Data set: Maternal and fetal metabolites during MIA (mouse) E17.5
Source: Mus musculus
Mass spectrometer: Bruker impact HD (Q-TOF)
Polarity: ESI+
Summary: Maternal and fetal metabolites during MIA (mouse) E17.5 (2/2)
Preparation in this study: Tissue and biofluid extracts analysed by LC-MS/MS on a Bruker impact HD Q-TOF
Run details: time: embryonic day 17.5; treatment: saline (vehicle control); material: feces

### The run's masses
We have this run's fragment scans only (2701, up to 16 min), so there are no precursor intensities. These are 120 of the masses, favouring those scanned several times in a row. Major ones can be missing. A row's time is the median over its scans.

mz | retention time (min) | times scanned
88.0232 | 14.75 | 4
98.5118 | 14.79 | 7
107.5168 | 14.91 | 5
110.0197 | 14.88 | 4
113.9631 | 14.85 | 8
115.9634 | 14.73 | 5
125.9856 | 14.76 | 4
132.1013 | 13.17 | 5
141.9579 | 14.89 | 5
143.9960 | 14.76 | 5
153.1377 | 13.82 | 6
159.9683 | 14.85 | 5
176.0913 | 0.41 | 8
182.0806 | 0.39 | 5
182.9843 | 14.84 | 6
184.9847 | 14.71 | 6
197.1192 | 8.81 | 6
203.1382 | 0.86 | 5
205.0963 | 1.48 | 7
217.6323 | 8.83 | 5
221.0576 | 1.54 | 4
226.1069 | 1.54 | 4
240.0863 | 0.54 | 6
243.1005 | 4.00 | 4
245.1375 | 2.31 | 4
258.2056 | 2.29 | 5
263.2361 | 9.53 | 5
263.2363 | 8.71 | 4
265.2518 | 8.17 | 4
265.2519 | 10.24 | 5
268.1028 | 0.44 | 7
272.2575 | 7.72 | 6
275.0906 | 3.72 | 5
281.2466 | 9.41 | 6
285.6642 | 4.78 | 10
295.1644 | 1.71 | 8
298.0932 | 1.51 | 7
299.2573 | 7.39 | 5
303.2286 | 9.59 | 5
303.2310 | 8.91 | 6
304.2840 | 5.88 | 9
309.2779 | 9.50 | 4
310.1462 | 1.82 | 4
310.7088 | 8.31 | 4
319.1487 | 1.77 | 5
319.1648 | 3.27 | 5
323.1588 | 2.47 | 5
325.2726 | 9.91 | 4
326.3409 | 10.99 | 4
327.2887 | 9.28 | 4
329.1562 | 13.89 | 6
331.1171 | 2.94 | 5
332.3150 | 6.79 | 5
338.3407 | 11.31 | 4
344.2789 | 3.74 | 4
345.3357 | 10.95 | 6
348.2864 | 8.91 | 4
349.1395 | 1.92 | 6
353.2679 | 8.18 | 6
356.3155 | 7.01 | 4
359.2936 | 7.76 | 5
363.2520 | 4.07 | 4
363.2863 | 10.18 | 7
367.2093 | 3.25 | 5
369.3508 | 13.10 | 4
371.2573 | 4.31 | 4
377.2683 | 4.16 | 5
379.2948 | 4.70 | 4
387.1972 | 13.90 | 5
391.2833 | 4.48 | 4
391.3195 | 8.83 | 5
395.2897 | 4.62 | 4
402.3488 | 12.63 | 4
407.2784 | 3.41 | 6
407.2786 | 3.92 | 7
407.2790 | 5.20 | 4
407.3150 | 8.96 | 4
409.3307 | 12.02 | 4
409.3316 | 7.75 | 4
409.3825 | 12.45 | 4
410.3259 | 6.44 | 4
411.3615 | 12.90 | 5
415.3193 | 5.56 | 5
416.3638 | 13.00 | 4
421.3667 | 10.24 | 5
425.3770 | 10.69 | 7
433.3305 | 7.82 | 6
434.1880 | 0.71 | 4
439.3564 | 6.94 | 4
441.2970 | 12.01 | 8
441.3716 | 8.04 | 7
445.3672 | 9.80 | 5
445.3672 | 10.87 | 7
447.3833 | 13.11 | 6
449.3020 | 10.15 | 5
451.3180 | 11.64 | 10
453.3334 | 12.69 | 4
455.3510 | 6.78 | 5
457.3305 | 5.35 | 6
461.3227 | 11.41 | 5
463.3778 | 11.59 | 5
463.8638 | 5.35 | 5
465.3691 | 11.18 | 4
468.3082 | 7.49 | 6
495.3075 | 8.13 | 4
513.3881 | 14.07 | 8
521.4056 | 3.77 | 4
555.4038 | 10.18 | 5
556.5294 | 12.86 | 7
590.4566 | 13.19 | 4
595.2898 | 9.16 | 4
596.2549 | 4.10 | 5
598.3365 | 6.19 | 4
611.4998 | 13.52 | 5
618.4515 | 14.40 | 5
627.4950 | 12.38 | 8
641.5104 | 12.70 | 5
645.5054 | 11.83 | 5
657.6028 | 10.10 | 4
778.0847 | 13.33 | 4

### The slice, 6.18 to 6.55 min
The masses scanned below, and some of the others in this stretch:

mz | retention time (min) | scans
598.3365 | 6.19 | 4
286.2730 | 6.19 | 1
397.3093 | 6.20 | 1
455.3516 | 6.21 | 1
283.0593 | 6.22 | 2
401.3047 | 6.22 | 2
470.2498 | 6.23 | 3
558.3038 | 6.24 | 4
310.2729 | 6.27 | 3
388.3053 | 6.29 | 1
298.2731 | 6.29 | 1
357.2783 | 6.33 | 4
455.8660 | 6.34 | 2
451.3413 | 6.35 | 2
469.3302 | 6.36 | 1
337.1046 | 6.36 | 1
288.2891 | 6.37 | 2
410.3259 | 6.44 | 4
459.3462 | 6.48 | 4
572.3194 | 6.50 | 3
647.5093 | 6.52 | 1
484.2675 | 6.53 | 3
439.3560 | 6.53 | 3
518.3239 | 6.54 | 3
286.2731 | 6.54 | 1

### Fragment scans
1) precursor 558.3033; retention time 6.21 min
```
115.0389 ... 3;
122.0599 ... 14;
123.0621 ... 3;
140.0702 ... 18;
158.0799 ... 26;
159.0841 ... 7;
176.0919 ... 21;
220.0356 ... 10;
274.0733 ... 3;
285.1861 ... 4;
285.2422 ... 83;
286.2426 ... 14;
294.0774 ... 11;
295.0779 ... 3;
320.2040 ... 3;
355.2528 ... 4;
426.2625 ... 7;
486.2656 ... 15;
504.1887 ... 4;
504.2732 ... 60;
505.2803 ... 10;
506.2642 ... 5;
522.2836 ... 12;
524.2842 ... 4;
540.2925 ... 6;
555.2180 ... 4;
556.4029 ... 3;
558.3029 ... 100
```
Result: Neutral losses: 2 H2O to 522.2836, 3 H2O to 504.2732. Small ions: 122.0599 C7H8NO+. No confident formula. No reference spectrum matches.

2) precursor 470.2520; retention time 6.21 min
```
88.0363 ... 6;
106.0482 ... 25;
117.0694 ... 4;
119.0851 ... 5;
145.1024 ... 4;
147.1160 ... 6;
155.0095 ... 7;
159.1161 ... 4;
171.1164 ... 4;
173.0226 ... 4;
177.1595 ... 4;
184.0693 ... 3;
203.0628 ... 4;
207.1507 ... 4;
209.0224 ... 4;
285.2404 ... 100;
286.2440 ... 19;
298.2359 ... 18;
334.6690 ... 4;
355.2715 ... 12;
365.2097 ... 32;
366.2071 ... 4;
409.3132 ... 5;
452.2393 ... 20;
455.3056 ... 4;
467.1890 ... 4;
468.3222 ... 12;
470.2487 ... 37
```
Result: A weak lead: LPS 14:0, C20H40NO9P, [M+H]+.
Peaks:
470.2487 precursor
452.2393 C20H39NO8P+
365.2097 C17H34O6P+
298.2359 C17H32NO3+
285.2404 C17H33O3+
171.1164 C13H15+
159.1161 C12H15+
155.0095 C3H8O5P+
147.1160 C11H15+
119.0851 C9H11+
106.0482 C3H8NO3+

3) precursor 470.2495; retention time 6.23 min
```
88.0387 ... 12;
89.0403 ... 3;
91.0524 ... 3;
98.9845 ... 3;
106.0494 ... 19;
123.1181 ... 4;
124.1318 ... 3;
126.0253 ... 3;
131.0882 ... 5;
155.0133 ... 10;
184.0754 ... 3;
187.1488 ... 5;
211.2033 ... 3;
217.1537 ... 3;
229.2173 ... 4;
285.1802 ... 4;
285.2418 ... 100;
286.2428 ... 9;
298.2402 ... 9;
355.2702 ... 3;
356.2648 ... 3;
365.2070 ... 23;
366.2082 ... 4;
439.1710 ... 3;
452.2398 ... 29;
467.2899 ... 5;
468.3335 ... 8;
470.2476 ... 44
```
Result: A weak lead: LPS 14:0, C20H40NO9P, [M+H]+.
Peaks:
470.2476 precursor
452.2398 C20H39NO8P+
365.2070 C17H34O6P+
285.2418 C17H33O3+
106.0494 C3H8NO3+
88.0387 C3H6NO2+

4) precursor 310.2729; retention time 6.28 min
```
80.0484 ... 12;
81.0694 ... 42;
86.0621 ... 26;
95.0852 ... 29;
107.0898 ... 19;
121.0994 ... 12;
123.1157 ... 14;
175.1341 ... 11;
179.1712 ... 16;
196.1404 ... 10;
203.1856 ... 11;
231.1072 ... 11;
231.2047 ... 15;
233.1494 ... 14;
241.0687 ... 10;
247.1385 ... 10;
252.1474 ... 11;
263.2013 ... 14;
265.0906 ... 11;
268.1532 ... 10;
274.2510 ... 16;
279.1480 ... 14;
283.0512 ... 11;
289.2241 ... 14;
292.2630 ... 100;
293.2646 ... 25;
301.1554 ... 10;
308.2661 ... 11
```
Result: Neutral losses: H2O to 292.2630, 2 H2O to 274.2510. Candidate ion formulas, none certain: C19H36NO2+ 0.90. If right, neutral C19H35NO2, [M+H]+. Assuming C19H36NO2+: fragments: 292.2630 C19H34NO+, 274.2510 C19H32N+, 123.1157 C9H15+, 95.0852 C7H11+, 81.0694 C6H9+, 80.0484 C5H6N+. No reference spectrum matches.

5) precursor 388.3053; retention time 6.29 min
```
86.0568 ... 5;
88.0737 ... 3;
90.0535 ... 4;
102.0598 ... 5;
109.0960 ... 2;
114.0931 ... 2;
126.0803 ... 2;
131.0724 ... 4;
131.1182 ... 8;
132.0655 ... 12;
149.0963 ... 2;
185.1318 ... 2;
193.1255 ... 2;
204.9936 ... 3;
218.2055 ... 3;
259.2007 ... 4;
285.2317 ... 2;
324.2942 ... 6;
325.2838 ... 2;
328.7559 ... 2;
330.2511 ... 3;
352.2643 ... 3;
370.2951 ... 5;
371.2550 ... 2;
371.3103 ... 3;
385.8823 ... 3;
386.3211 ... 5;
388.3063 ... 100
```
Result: Tentative composition C21H42NO5+.

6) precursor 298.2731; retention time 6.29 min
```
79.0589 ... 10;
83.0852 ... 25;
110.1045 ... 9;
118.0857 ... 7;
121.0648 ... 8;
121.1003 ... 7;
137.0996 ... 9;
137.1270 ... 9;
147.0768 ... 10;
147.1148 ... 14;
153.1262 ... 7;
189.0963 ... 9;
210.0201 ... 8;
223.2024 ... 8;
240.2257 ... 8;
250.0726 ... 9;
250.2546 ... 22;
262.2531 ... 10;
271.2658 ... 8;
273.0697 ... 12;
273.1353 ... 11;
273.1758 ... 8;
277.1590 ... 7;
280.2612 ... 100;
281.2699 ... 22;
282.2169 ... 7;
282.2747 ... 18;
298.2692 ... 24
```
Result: Ion formula C18H36NO2+; adduct and structure open.
Peaks:
298.2692 precursor
280.2612 C18H34NO+
262.2531 C18H32N+
153.1262 C10H17O+
121.1003 C9H13+
121.0648 C8H9O+
118.0857 C5H12NO2+
83.0852 C6H11+

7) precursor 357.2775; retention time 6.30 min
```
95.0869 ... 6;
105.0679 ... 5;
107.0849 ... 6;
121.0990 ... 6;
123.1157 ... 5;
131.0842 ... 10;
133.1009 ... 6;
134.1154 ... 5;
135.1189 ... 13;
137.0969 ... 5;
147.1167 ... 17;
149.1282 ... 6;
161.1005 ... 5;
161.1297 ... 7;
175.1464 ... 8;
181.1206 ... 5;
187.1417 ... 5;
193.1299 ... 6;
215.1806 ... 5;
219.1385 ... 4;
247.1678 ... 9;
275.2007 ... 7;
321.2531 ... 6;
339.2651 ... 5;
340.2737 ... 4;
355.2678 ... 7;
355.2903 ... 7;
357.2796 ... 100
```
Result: Ion formula C24H37O2+; adduct and structure open.

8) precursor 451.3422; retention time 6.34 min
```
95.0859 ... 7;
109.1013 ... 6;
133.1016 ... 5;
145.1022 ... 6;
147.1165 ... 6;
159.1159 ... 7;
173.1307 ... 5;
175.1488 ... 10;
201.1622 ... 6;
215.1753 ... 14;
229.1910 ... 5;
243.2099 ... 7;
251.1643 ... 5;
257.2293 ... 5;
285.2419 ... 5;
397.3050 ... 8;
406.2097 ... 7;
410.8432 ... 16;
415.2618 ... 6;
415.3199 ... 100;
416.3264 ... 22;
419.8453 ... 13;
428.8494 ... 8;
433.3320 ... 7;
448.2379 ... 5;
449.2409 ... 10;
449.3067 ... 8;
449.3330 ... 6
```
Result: Ion formula C27H47O5+; adduct and structure open. Class: Steroids and steroid derivatives.
Peaks:
433.3320 C27H45O4+
416.3264 C27H44O3+•
415.3199 C27H43O3+
285.2419 C17H33O3+
251.1643 C15H23O3+
243.2099 C18H27+
201.1622 C15H21+
173.1307 C13H17+
159.1159 C12H15+
147.1165 C11H15+
133.1016 C10H13+
109.1013 C8H13+
95.0859 C7H11+

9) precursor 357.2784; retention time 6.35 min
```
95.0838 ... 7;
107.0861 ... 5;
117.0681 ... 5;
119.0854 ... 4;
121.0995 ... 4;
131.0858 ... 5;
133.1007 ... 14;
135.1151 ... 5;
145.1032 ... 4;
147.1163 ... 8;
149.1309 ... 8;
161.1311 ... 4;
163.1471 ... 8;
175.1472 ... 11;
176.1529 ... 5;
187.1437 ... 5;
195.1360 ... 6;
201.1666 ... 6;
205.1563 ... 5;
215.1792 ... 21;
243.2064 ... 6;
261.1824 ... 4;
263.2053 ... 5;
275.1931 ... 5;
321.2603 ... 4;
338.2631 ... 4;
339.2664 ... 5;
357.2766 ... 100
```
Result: Ion formula C24H37O2+; adduct and structure open.
Peaks:
357.2766 precursor
339.2664 C24H35O+
261.1824 C17H25O2+
215.1792 C16H23+
205.1563 C14H21O+
195.1360 C12H19O2+
175.1472 C13H19+
163.1471 C12H19+
161.1311 C12H17+
149.1309 C11H17+
147.1163 C11H15+
135.1151 C10H15+
133.1007 C10H13+
131.0858 C10H11+
121.0995 C9H13+
119.0854 C9H11+
107.0861 C8H11+

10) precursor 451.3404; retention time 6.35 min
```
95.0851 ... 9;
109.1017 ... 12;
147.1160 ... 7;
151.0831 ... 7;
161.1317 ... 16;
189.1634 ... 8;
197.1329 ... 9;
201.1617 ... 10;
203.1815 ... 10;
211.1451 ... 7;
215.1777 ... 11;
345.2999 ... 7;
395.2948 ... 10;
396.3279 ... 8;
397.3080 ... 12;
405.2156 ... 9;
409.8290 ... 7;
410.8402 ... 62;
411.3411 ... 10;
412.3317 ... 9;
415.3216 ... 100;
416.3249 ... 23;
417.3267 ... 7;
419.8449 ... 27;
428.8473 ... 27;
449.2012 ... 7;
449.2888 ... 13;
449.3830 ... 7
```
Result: Ion formula C27H47O5+; adduct and structure open.

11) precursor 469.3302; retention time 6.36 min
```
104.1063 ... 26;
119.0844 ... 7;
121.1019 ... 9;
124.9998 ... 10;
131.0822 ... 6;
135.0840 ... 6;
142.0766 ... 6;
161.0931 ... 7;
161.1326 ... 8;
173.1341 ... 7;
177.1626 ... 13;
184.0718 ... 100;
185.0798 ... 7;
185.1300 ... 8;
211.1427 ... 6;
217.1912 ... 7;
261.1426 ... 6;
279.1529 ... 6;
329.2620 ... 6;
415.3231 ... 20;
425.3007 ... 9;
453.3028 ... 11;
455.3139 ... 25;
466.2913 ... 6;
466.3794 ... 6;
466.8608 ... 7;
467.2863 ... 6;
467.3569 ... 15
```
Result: Small ions: 161.1326 C12H17+, 119.0844 C9H11+, 104.1063 C5H14NO+. No confident formula. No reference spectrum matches.

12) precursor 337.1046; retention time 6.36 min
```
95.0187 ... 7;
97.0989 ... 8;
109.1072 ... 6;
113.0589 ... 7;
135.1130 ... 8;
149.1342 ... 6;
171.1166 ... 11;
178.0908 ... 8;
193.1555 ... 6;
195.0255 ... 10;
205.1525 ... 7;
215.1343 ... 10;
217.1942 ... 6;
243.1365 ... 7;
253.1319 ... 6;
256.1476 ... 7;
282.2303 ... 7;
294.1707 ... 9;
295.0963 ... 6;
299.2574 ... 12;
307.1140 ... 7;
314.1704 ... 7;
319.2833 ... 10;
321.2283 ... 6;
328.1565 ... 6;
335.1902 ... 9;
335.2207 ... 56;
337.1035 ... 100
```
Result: Tentative composition C18H18NaO5+. The call may need more than this one scan.

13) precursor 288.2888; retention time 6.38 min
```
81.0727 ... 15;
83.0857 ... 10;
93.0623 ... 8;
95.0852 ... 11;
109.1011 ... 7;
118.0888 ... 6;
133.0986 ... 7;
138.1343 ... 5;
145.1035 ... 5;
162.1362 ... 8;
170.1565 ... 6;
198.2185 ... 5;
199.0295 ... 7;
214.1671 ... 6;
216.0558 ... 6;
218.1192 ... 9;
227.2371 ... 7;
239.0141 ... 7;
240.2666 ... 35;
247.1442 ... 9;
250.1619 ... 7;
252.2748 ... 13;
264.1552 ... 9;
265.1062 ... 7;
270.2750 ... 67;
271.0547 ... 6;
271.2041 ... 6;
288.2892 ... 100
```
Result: Likely formula C17H37NO2 ([M+H]+, ion C17H38NO2+).

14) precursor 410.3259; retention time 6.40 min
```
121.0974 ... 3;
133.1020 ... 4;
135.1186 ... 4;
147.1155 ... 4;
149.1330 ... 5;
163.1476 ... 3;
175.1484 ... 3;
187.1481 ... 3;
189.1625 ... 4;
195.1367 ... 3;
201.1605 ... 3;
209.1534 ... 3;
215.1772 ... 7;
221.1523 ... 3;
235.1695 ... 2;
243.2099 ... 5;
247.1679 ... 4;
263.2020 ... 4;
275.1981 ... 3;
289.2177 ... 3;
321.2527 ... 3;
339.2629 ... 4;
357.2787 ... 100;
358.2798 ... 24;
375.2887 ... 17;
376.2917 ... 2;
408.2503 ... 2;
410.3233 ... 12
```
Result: ChenoDeoxyCholic acid, CC(CCC(=O)O)C1CCC2C3C(O)CC4CC(O)CCC4(C)C3CCC12C or a close isomer (C24H40O4, [M+NH4]+). Class: Steroids and steroid derivatives.
Peaks:
410.3233 precursor
375.2887 C24H39O3+
357.2787 C24H37O2+
215.1772 C16H23+
147.1155 C11H15+

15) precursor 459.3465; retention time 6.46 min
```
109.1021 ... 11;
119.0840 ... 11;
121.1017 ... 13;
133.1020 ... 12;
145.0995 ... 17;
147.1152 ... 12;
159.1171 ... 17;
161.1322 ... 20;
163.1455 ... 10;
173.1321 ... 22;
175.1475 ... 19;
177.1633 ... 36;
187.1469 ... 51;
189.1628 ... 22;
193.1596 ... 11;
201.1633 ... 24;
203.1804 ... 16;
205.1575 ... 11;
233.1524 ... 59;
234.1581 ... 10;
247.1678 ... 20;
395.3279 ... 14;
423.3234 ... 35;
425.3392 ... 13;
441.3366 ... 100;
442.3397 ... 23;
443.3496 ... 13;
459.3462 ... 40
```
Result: Ion formula C29H47O4+; adduct and structure open. Class: Prenol lipids.
Peaks:
459.3462 precursor
441.3366 C29H45O3+
423.3234 C29H43O2+
395.3279 C28H43O+
247.1678 C16H23O2+
233.1524 C15H21O2+
205.1575 C14H21O+
201.1633 C15H21+
189.1628 C14H21+
187.1469 C14H19+
177.1633 C13H21+
175.1475 C13H19+
173.1321 C13H17+
161.1322 C12H17+
159.1171 C12H15+
147.1152 C11H15+
145.0995 C11H13+
121.1017 C9H13+
119.0840 C9H11+

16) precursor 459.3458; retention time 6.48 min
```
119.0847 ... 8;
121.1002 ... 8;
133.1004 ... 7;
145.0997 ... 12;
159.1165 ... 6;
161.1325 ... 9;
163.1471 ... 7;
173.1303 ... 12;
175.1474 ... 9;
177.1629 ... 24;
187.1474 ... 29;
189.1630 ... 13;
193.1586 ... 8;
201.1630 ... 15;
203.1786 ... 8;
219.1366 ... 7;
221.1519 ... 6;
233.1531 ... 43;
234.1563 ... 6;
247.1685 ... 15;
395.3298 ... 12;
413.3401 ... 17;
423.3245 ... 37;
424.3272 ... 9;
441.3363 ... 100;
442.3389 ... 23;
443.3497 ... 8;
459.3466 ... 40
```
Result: Ion formula C29H47O4+; adduct and structure open. Class: Prenol lipids.
Peaks:
459.3466 precursor
441.3363 C29H45O3+
423.3245 C29H43O2+
413.3401 C28H45O2+
395.3298 C28H43O+
247.1685 C16H23O2+
233.1531 C15H21O2+
221.1519 C14H21O2+
219.1366 C14H19O2+
203.1786 C15H23+
201.1630 C15H21+
193.1586 C13H21O+
189.1630 C14H21+
187.1474 C14H19+
177.1629 C13H21+
175.1474 C13H19+
163.1471 C12H19+
161.1325 C12H17+
159.1165 C12H15+
145.0997 C11H13+
133.1004 C10H13+
121.1002 C9H13+
119.0847 C9H11+

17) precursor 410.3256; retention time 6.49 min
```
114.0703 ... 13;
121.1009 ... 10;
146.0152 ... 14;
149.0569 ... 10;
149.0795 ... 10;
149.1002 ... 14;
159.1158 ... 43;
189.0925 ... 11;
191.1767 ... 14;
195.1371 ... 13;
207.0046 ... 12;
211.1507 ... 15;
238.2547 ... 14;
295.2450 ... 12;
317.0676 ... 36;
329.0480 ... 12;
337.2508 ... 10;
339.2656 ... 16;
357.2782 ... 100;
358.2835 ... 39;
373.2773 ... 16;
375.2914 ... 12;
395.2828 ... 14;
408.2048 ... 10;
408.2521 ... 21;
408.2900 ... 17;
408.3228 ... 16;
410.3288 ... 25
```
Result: Ion formula C24H44NO4+; adduct and structure open.

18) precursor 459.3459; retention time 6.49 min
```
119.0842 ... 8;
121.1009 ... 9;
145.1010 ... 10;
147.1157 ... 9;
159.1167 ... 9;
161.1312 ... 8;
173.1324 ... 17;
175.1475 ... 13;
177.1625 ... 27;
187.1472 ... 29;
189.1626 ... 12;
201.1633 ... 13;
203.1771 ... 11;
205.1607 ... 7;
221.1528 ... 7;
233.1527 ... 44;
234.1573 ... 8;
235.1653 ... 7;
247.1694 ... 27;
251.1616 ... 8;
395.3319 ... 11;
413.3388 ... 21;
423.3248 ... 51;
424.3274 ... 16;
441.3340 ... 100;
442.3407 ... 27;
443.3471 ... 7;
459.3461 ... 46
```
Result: Ion formula C29H47O4+; adduct and structure open. Class: Prenol lipids.
Peaks:
459.3461 precursor
442.3407 C29H46O3+•
441.3340 C29H45O3+
423.3248 C29H43O2+
413.3388 C28H45O2+
251.1616 C15H23O3+
247.1694 C16H23O2+
233.1527 C15H21O2+
221.1528 C14H21O2+
203.1771 C15H23+
201.1633 C15H21+
189.1626 C14H21+
187.1472 C14H19+
177.1625 C13H21+
175.1475 C13H19+
173.1324 C13H17+
161.1312 C12H17+
159.1167 C12H15+
147.1157 C11H15+
145.1010 C11H13+
121.1009 C9H13+
119.0842 C9H11+

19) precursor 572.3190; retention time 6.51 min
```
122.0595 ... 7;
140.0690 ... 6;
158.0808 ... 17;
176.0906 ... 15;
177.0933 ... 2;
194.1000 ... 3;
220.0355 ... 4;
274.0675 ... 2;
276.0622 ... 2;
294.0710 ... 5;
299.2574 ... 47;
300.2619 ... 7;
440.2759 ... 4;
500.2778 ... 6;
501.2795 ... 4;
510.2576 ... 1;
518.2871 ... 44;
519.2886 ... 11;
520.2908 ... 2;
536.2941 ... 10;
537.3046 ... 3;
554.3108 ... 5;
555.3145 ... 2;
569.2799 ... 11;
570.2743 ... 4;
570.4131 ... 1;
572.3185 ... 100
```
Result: Neutral losses: 2 H2O to 536.2941, 3 H2O to 518.2871. No confident formula. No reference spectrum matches.

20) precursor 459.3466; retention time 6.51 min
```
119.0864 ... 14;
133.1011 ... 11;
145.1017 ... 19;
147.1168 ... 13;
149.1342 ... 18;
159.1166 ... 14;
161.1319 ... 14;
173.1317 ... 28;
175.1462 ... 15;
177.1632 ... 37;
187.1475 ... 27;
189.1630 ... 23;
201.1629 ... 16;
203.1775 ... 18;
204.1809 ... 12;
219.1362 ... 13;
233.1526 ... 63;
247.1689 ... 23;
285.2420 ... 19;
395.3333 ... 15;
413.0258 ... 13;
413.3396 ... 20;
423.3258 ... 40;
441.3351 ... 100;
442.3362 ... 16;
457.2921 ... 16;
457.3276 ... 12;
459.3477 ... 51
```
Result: Ion formula C29H47O4+; adduct and structure open. Class: Prenol lipids.
Peaks:
459.3477 precursor
441.3351 C29H45O3+
423.3258 C29H43O2+
413.3396 C28H45O2+
285.2420 C17H33O3+
247.1689 C16H23O2+
233.1526 C15H21O2+
219.1362 C14H19O2+
203.1775 C15H23+
201.1629 C15H21+
189.1630 C14H21+
187.1475 C14H19+
177.1632 C13H21+
175.1462 C13H19+
173.1317 C13H17+
161.1319 C12H17+
159.1166 C12H15+
147.1168 C11H15+
133.1011 C10H13+

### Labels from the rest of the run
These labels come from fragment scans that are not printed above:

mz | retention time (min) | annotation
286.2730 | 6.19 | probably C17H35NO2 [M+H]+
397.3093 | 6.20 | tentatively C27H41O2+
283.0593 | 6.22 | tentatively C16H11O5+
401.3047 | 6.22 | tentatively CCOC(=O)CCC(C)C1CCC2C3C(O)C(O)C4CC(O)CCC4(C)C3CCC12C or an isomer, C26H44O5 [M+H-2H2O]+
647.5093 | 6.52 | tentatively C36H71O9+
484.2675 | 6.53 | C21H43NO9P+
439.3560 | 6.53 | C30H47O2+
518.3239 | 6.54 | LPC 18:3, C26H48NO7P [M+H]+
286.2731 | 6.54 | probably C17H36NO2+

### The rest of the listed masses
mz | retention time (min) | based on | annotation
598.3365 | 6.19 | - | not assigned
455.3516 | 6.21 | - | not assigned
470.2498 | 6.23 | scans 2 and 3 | tentatively LPS 14:0, C20H40NO9P [M+H]+
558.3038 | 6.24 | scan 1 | not assigned
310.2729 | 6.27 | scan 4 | not assigned
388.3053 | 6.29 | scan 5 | tentatively C21H42NO5+
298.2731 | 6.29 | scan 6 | C18H36NO2+
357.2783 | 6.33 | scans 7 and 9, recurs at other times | probably C24H37O2+ (perhaps background, or a peak's tail)
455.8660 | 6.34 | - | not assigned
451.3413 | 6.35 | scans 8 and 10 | C27H47O5+
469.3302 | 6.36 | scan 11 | not assigned
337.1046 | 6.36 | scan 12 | tentatively C18H18NaO5+
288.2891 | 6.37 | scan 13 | probably C17H37NO2 [M+H]+
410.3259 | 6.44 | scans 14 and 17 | ChenoDeoxyCholic acid or an isomer, C24H40O4 [M+NH4]+
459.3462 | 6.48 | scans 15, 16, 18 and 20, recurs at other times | C29H47O4+ (perhaps background, or a peak's tail)
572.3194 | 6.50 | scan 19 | not assigned